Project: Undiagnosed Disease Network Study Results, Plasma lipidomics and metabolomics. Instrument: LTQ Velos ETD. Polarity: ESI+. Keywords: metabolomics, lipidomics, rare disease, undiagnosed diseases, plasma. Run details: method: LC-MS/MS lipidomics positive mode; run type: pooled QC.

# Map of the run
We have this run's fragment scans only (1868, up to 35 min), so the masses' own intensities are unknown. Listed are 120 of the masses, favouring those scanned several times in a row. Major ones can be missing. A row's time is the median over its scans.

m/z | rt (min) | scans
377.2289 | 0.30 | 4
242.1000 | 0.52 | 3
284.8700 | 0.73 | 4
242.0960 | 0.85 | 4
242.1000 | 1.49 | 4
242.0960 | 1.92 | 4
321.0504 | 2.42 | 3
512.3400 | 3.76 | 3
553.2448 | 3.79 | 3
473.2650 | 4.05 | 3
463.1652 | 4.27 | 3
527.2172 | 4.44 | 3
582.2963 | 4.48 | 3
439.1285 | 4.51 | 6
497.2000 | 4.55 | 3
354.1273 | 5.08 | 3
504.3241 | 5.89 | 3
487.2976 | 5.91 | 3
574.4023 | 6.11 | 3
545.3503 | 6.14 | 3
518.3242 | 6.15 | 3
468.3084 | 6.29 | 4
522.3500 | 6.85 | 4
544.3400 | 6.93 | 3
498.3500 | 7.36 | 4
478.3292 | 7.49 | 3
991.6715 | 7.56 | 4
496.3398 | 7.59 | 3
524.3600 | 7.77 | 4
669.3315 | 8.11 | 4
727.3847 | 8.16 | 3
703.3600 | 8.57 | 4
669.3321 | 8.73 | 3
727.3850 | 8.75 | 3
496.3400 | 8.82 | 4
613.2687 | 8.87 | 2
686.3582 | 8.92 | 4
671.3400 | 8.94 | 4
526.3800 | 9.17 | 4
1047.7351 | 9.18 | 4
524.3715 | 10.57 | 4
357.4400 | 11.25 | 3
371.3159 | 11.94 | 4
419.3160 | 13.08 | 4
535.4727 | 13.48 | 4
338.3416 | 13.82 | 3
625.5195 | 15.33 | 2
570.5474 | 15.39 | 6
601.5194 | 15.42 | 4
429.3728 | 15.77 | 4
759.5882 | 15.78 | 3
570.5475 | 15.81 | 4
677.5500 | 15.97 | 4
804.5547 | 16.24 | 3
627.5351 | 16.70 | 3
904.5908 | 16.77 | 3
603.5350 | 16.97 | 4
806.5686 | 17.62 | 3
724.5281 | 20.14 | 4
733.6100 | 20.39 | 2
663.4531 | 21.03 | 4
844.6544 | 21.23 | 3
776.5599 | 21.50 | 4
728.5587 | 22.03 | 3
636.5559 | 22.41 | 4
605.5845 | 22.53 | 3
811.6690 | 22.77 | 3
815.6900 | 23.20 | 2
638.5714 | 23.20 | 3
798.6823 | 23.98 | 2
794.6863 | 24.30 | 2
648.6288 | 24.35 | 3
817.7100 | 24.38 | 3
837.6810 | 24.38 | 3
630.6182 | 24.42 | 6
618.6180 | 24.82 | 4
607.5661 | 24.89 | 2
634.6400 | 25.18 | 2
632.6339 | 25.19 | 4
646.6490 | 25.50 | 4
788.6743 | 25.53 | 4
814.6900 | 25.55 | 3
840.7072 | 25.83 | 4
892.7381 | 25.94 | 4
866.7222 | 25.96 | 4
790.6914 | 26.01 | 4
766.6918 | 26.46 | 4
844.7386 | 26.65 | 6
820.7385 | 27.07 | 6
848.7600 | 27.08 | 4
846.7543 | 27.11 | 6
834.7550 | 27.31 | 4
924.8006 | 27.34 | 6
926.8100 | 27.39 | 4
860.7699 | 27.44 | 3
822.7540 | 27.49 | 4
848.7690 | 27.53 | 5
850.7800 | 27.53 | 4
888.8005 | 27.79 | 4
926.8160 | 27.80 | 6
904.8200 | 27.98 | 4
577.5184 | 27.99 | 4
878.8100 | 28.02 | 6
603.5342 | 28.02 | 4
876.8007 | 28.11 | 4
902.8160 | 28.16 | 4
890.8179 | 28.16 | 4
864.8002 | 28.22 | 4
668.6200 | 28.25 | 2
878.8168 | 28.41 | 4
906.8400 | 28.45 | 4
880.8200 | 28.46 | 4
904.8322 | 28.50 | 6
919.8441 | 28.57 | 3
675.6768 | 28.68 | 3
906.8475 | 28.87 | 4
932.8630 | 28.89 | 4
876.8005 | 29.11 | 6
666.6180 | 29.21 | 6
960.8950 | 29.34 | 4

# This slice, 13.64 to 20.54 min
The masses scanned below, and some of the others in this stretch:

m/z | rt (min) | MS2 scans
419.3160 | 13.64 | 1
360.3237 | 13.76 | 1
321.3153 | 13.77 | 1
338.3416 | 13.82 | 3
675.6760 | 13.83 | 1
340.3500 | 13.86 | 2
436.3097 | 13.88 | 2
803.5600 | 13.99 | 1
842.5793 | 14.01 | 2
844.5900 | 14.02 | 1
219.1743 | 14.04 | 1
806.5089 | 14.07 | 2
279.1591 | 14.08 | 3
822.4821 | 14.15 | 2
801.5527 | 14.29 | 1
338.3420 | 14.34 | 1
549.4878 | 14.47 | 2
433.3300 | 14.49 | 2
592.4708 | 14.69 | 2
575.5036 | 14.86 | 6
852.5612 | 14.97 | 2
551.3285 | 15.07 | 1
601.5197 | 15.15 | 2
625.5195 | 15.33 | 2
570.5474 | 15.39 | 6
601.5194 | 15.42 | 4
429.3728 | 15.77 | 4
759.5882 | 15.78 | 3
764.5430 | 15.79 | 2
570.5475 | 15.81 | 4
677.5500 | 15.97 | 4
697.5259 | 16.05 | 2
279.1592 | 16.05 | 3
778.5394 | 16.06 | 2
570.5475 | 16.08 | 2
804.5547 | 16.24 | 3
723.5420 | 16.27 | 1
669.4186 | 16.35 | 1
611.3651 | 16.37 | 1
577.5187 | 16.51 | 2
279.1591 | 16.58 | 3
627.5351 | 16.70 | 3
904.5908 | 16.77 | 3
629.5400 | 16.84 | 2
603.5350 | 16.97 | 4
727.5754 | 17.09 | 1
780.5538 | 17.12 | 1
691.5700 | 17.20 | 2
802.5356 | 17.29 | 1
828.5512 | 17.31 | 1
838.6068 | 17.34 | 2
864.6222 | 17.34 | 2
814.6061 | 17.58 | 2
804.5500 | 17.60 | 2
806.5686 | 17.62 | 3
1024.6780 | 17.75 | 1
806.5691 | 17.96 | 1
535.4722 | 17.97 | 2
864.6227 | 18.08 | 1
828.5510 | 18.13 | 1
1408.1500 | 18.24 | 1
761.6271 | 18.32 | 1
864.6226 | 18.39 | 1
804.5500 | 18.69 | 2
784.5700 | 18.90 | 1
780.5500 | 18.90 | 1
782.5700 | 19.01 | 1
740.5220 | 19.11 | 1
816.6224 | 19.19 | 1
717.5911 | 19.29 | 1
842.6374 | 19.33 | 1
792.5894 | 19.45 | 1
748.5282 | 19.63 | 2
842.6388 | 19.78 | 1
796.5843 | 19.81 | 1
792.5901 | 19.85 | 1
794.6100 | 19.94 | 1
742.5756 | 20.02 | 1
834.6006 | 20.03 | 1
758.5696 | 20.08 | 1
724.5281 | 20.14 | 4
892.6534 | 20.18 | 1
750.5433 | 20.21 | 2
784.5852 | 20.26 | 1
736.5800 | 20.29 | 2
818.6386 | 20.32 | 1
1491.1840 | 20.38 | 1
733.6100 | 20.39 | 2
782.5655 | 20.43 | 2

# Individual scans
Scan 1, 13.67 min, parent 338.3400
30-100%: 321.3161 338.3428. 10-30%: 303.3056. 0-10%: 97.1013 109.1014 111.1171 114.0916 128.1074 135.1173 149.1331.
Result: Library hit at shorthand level: FA 22:1 amide | C22H43NO | [M+H]+.
Fragment ions:
  97.1013: C7H13+
  109.1014: C8H13+
  111.1171: C8H15+
  114.0916: C6H12NO+
  128.1074: C7H14NO+
  135.1173: C10H15+
  149.1331: C11H17+
  303.3056: C22H39+ (loss of H2O + NH3)
  321.3161: C22H41O+ (loss of NH3)
  338.3428: C22H44NO+ precursor

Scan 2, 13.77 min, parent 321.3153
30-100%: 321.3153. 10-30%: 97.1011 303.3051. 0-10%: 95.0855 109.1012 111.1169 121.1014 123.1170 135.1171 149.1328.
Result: Appears at about the same time as scan 1, and together they fit one molecule, C22H43NO, as [M+H]+ there and [M+H-NH3]+ here. The ion is then C22H41O+.
Fragment ions:
  95.0855: C7H11+
  97.1011: C7H13+
  109.1012: C8H13+
  111.1169: C8H15+
  121.1014: C9H13+
  123.1170: C9H15+
  135.1171: C10H15+
  149.1328: C11H17+
  303.3051: C22H39+ (loss of H2O)
  321.3153: C22H41O+ precursor

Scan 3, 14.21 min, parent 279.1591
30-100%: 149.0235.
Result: C16H23O4+; most likely C16H22O4 as [M+H]+. No structure assigned. Confidence 0.96. Class: Benzene and substituted derivatives.
Fragment ions:
  149.0235: C8H5O3+

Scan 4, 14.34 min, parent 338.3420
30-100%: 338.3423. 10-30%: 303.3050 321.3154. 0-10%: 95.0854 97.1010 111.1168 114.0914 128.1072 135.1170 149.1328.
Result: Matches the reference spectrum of FA 22:1 amide: C22H43NO, ion [M+H]+. The chain is known only by its carbons and double bonds.
Fragment ions:
  97.1010: C7H13+
  111.1168: C8H15+
  114.0914: C6H12NO+
  128.1072: C7H14NO+
  135.1170: C10H15+
  149.1328: C11H17+
  303.3050: C22H39+ (loss of H2O + NH3)
  321.3154: C22H41O+ (loss of NH3)
  338.3423: C22H44NO+ precursor

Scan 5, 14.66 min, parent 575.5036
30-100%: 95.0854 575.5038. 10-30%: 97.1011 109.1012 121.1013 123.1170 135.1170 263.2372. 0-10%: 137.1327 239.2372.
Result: Composition C37H67O4+; not identified further. Confidence 0.99. Class: Glycerolipids.
Fragment ions:
  95.0854: C7H11+
  97.1011: C7H13+
  109.1012: C8H13+
  121.1013: C9H13+
  123.1170: C9H15+
  135.1170: C10H15+
  137.1327: C10H17+
  239.2372: C16H31O+
  263.2372: C18H31O+
  575.5038: C37H67O4+ precursor

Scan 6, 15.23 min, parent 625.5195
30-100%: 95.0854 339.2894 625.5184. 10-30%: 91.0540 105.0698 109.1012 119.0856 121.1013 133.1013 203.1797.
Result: C41H69O4+; most likely C41H70O5 as [M+H-H2O]+. No structure assigned. Confidence 0.98. Class: Glycerolipids.
Fragment ions:
  91.0540: C7H7+
  95.0854: C7H11+
  105.0698: C8H9+
  109.1012: C8H13+
  119.0856: C9H11+
  121.1013: C9H13+
  133.1013: C10H13+
  203.1797: C15H23+
  339.2894: C21H39O3+
  625.5184: C41H69O4+ precursor

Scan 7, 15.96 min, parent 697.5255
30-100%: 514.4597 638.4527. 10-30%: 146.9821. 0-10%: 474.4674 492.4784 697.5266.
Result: Lipid SM 32:1;O2 (C37H75N2O6P, [M+Na]+); chains and positions are not fixed. Confidence 0.97.
Fragment ions:
  146.9821: C2H5NaO4P+
  514.4597: C32H61NNaO2+
  638.4527: C34H66NNaO6P+ (loss of C3H9N)
  697.5266: C37H75N2NaO6P+ precursor

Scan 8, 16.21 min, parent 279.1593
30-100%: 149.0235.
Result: C16H23O4+; most likely C16H22O4 as [M+H]+. No structure assigned. Confidence 0.90. Class: Benzene and substituted derivatives.
Fragment ions:
  149.0235: C8H5O3+
Chance of each structure for C16H22O4 [M+H]+:
  0.29 Dibutyl phthalate, CCCCOC(=O)c1ccccc1C(=O)OCCCC
  0.06 Diisobutyl phthalate, CC(C)COC(=O)c1ccccc1C(=O)OCC(C)C
  0.06 Octyl hydrogen phthalate, CCCCCCCCOC(=O)c1ccccc1C(=O)O
  0.59 not listed

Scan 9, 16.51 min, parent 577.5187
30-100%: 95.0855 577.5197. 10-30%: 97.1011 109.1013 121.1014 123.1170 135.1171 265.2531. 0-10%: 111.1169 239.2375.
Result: Composition C37H69O4+; not identified further. Confidence 1.00. Class: Glycerolipids.
Fragment ions:
  95.0855: C7H11+
  97.1011: C7H13+
  109.1013: C8H13+
  111.1169: C8H15+
  121.1014: C9H13+
  123.1170: C9H15+
  135.1171: C10H15+
  239.2375: C16H31O+
  265.2531: C18H33O+
  577.5197: C37H69O4+ precursor

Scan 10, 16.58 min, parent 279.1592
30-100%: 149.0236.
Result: C16H23O4+; most likely C16H22O4 as [M+H]+. No structure assigned. Confidence 0.76. Class: Benzene and substituted derivatives. This scan alone may not settle the call.
Fragment ions:
  149.0236: C8H5O3+
Chance of each structure for C16H22O4 [M+H]+:
  0.25 Dibutyl phthalate, CCCCOC(=O)c1ccccc1C(=O)OCCCC
  0.05 Diisobutyl phthalate, CC(C)COC(=O)c1ccccc1C(=O)OCC(C)C
  0.04 Octyl hydrogen phthalate, CCCCCCCCOC(=O)c1ccccc1C(=O)O
  0.66 not listed

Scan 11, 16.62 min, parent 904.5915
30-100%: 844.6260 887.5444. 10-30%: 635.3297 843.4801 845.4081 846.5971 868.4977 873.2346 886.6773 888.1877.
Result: Ion formula probably C47H87NO13P+.

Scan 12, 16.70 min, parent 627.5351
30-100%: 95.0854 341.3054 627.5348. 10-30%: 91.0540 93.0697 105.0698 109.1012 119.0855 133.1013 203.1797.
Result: Ion formula probably C41H71O4+.
Fragment ions:
  91.0540: C7H7+
  93.0697: C7H9+
  95.0854: C7H11+
  105.0698: C8H9+
  109.1012: C8H13+
  119.0855: C9H11+
  133.1013: C10H13+
  203.1797: C15H23+
  341.3054: C21H41O3+
  627.5348: C41H71O4+ precursor

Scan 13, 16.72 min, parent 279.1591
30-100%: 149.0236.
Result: C16H23O4+; most likely C16H22O4 as [M+H]+. No structure assigned. Confidence 0.82. Class: Benzene and substituted derivatives.
Fragment ions:
  149.0236: C8H5O3+
Chance of each structure for C16H22O4 [M+H]+:
  0.27 Dibutyl phthalate, CCCCOC(=O)c1ccccc1C(=O)OCCCC
  0.05 Diisobutyl phthalate, CC(C)COC(=O)c1ccccc1C(=O)OCC(C)C
  0.04 Octyl hydrogen phthalate, CCCCCCCCOC(=O)c1ccccc1C(=O)O
  0.64 not listed

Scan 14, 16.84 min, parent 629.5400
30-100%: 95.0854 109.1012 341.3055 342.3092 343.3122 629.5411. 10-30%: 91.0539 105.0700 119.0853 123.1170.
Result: Ion formula probably C41H71O4+. The selected precursor is its M+2 isotope peak. Confidence 0.62.

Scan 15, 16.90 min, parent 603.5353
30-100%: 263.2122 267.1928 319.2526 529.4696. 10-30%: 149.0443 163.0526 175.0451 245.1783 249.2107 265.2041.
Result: Composition C39H71O4+; not identified further. This scan alone may not settle the call. Much of the strong signal is not assigned to this ion.

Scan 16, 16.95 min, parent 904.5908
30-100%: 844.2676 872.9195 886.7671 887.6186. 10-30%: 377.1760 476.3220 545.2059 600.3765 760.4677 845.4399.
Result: Ion formula probably C47H87NO13P+. Much of the strong signal is not assigned to this ion.

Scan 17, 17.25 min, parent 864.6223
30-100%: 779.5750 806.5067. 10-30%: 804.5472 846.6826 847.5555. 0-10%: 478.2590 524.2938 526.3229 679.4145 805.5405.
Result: Ion formula probably C46H90NO11S+. This scan alone may not settle the call. Much of the strong signal is not assigned to this ion.

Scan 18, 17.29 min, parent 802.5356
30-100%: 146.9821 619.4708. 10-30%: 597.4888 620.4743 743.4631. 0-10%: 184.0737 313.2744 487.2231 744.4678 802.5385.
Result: C44H78NNaO8P+; most likely C44H78NO8P as [M+Na]+. No structure assigned. Confidence 0.99. Class: Glycerophospholipids.
Fragment ions:
  146.9821: C2H5NaO4P+
  313.2744: C19H37O3+
  487.2231: C25H37NaO6P+
  597.4888: C39H65O4+
  743.4631: C41H69NaO8P+ (loss of C3H9N)
  802.5385: C44H78NNaO8P+ precursor

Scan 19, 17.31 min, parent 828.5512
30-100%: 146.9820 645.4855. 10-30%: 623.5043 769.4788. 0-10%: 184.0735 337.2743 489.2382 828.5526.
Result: C46H80NNaO8P+; most likely C46H80NO8P as [M+Na]+. No structure assigned. Confidence 0.99. Class: Glycerophospholipids.
Fragment ions:
  146.9820: C2H5NaO4P+
  337.2743: C21H37O3+
  623.5043: C41H67O4+
  769.4788: C43H71NaO8P+ (loss of C3H9N)
  828.5526: C46H80NNaO8P+ precursor

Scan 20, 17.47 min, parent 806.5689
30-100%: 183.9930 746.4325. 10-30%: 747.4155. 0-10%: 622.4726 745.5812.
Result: Ion formula probably C46H81NO8P+. Confidence 0.64.
Fragment ions:
  183.9930: C7H5O4P+•

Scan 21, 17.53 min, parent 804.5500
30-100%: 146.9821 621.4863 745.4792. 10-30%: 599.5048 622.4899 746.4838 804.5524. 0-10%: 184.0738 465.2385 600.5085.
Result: C44H80NNaO8P+; most likely C44H80NO8P as [M+Na]+. No structure assigned. Confidence 0.93. Class: Glycerophospholipids.
Fragment ions:
  146.9821: C2H5NaO4P+
  599.5048: C39H67O4+
  745.4792: C41H71NaO8P+ (loss of C3H9N)
  804.5524: C44H80NNaO8P+ precursor

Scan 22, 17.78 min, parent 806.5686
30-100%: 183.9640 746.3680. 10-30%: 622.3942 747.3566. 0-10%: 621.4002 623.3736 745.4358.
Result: Ion formula probably C46H81NO8P+.

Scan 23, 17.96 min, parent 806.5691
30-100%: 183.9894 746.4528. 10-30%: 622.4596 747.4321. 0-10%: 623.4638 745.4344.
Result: Composition C46H81NO8P+; not identified further. This scan alone may not settle the call.

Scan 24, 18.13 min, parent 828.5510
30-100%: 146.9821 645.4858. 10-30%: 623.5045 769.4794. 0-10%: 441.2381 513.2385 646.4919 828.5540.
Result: C46H80NNaO8P+; most likely C46H80NO8P as [M+Na]+. No structure assigned. Confidence 0.98. Class: Glycerophospholipids.
Fragment ions:
  146.9821: C2H5NaO4P+
  513.2385: C27H39NaO6P+
  623.5045: C41H67O4+
  769.4794: C43H71NaO8P+ (loss of C3H9N)
  828.5540: C46H80NNaO8P+ precursor

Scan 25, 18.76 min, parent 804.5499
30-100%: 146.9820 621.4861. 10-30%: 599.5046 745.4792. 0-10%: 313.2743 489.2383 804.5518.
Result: C44H80NNaO8P+; most likely C44H80NO8P as [M+Na]+. No structure assigned. Confidence 0.95. Class: Glycerophospholipids.
Fragment ions:
  146.9820: C2H5NaO4P+
  313.2743: C19H37O3+
  489.2383: C25H39NaO6P+
  599.5046: C39H67O4+
  745.4792: C41H71NaO8P+ (loss of C3H9N)
  804.5518: C44H80NNaO8P+ precursor

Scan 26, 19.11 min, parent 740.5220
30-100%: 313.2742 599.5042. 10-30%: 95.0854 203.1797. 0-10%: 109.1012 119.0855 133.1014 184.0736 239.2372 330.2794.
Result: Composition C41H75NO8P+; not identified further. Confidence 1.00.
Fragment ions:
  95.0854: C7H11+
  109.1012: C8H13+
  119.0855: C9H11+
  133.1014: C10H13+
  184.0736: C5H15NO4P+
  203.1797: C15H23+
  239.2372: C16H31O+
  313.2742: C19H37O3+
  330.2794: C22H36NO+
  599.5042: C39H67O4+

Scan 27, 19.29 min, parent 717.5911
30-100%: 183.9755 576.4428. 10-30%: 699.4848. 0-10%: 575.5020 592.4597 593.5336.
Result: Ion formula probably C40H82N2O6P+.

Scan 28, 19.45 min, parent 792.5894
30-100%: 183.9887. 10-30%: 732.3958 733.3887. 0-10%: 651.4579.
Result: Ion formula probably C46H83NO7P+. This scan alone may not settle the call.

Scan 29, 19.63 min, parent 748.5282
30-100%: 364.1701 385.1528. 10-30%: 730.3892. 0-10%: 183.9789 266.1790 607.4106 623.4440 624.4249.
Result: Ion formula probably C43H75NO7P+.

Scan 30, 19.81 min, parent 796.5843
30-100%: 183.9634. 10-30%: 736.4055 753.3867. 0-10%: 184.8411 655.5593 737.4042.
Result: Ion formula probably C45H83NO8P+.
Fragment ions:
  183.9634: C2H3NO7P+

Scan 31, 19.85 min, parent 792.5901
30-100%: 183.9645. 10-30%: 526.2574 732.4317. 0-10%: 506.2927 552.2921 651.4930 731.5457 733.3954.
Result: Ion formula probably C46H83NO7P+. Confidence 0.86. Class: Glycerophospholipids. This scan alone may not settle the call.
Fragment ions:
  183.9645: C2H3NO7P+

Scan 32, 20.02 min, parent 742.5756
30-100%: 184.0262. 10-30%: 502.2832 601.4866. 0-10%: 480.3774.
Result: Ion formula probably C42H81NO7P+. This scan alone may not settle the call. Much of the strong signal is not assigned to this ion.

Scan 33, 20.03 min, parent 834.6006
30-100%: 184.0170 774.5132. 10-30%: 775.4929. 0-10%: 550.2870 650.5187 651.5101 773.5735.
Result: Composition C48H85NO8P+; not identified further. This scan alone may not settle the call.

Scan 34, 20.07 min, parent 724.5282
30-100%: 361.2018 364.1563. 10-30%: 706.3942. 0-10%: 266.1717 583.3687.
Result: Ion formula probably C41H75NO7P+.

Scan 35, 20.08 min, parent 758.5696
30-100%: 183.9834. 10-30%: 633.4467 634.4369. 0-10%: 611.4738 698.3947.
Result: Ion formula probably C42H81NO8P+. This scan alone may not settle the call. Much of the strong signal is not assigned to this ion.

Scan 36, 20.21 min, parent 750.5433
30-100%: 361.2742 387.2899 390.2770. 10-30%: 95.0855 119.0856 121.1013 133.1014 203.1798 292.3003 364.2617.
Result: Composition C43H77NO7P+; not identified further. Confidence 1.00.
Fragment ions:
  95.0855: C7H11+
  119.0856: C9H11+
  121.1013: C9H13+
  133.1014: C10H13+
  203.1798: C15H23+
  292.3003: C20H38N+
  361.2742: C23H37O3+
  364.2617: C18H39NO4P+
  387.2899: C25H39O3+
  390.2770: C20H41NO4P+

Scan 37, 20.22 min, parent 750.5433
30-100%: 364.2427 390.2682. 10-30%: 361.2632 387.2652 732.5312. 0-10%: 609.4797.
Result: Ion formula probably C43H77NO7P+. Confidence 0.82. Class: Glycerophospholipids. This scan alone may not settle the call.
Fragment ions:
  387.2652: C21H40O4P+
  732.5312: C43H75NO6P+ (loss of H2O)

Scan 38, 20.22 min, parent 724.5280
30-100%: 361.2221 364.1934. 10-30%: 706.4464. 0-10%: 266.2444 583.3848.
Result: Ion formula probably C41H75NO7P+. This scan alone may not settle the call.

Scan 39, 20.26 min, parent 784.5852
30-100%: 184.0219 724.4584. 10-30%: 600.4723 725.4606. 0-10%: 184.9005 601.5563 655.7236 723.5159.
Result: Ion formula probably C44H83NO8P+.

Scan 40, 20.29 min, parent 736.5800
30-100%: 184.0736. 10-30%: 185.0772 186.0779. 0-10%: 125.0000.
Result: A weak lead: PC O-32:0;O, C40H82NO8P, [M+H]+. Confidence 0.83.
Fragment ions:
  184.0736: C5H15NO4P+

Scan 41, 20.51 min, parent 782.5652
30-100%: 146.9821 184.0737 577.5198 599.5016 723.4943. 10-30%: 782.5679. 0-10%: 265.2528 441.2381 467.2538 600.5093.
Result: Lipid PC 34:1 (C42H82NO8P, [M+Na]+); chains and positions are not fixed. Confidence 0.97.
Fragment ions:
  146.9821: C2H5NaO4P+
  467.2538: C23H41NaO6P+
  577.5198: C37H69O4+
  723.4943: C39H73NaO8P+ (loss of C3H9N)
  782.5679: C42H82NNaO8P+ precursor

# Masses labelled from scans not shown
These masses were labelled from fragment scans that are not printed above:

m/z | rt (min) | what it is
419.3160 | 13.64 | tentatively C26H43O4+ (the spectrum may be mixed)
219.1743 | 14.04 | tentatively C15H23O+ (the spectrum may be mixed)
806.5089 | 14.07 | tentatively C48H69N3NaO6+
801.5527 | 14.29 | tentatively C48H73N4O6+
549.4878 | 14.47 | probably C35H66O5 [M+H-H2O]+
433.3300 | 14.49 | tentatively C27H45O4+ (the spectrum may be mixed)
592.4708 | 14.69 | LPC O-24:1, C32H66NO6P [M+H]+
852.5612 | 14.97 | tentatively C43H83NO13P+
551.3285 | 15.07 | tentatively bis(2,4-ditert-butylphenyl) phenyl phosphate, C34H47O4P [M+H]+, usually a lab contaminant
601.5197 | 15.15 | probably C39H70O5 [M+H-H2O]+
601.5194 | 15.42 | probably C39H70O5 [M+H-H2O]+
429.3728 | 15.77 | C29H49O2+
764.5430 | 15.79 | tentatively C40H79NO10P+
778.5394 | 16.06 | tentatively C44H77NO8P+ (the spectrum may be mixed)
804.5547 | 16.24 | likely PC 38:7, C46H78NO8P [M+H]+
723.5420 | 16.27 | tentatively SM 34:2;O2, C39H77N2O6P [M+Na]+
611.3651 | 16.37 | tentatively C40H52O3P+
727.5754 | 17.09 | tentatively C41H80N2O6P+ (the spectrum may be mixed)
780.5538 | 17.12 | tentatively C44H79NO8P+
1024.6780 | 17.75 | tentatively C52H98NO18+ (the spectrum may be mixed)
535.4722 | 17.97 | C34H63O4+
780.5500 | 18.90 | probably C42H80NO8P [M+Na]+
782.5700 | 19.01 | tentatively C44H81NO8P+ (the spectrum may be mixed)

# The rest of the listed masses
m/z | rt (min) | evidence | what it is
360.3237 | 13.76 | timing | probably [M+Na]+ of the molecule that gives 338.3416 (putatively FA 22:1 amide), usually a lab contaminant
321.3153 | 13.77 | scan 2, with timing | probably [M+H-NH3]+ of the molecule that gives 338.3416 (putatively FA 22:1 amide), usually a lab contaminant
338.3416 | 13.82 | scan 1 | putatively FA 22:1 amide, C22H43NO [M+H]+, usually a lab contaminant
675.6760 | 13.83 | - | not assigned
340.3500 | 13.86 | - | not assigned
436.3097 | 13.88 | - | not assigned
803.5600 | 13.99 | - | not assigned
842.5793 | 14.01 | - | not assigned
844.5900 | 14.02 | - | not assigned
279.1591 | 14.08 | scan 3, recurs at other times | probably C16H22O4 [M+H]+ (perhaps background, or a peak's tail)
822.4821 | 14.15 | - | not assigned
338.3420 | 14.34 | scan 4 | putatively FA 22:1 amide, C22H43NO [M+H]+, usually a lab contaminant
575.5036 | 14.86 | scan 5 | C37H67O4+
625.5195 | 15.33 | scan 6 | probably C41H70O5 [M+H-H2O]+
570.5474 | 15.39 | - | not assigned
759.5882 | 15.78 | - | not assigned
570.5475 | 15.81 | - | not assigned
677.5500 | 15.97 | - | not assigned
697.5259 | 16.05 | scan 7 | SM 32:1;O2, C37H75N2O6P [M+Na]+
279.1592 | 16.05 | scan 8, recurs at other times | probably C16H22O4 [M+H]+ (perhaps background, or a peak's tail)
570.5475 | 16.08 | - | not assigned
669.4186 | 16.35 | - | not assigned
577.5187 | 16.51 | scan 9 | C37H69O4+
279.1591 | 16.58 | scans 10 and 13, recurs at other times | probably C16H22O4 [M+H]+ (perhaps background, or a peak's tail)
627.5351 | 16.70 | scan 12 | tentatively C41H71O4+
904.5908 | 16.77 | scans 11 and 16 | tentatively C47H87NO13P+
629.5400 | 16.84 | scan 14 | perhaps an isotope peak of C41H71O4+
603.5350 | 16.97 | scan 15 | probably C39H71O4+ (the spectrum may be mixed)
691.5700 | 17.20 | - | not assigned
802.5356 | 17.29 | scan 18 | probably C44H78NO8P [M+Na]+
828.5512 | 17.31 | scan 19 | probably C46H80NO8P [M+Na]+
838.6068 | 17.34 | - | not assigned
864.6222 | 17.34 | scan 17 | tentatively C46H90NO11S+ (the spectrum may be mixed)
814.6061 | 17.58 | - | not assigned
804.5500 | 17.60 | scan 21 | probably C44H80NO8P [M+Na]+
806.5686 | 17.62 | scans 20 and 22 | tentatively C46H81NO8P+
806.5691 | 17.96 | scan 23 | probably C46H81NO8P+
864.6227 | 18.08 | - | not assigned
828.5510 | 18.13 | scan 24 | probably C46H80NO8P [M+Na]+
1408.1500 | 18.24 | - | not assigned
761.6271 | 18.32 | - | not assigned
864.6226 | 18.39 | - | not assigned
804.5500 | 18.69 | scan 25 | probably C44H80NO8P [M+Na]+
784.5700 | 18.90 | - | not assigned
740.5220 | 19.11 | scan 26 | C41H75NO8P+
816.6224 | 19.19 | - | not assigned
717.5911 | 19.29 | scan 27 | tentatively C40H82N2O6P+
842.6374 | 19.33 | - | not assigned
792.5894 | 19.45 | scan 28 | tentatively C46H83NO7P+
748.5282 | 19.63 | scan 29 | tentatively C43H75NO7P+
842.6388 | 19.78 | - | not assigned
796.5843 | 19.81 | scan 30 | tentatively C45H83NO8P+
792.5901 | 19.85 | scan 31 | tentatively C46H83NO7P+
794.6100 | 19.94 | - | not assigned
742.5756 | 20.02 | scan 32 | tentatively C42H81NO7P+ (the spectrum may be mixed)
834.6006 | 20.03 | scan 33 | probably C48H85NO8P+
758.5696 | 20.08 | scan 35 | tentatively C42H81NO8P+ (the spectrum may be mixed)
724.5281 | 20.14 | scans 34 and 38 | tentatively C41H75NO7P+
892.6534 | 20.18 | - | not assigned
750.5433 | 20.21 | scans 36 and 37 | C43H77NO7P+
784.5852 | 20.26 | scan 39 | tentatively C44H83NO8P+
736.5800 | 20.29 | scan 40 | tentatively PC O-32:0;O, C40H82NO8P [M+H]+
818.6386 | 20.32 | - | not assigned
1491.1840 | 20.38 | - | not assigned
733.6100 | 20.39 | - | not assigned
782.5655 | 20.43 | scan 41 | PC 34:1, C42H82NO8P [M+Na]+

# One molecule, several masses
- At 13.82 min, 3 masses probably come from one molecule, putatively FA 22:1 amide (C22H43NO), usually a lab contaminant: 338.3416 [M+H]+, 360.3237 [M+Na]+ and 321.3153 [M+H-NH3]+.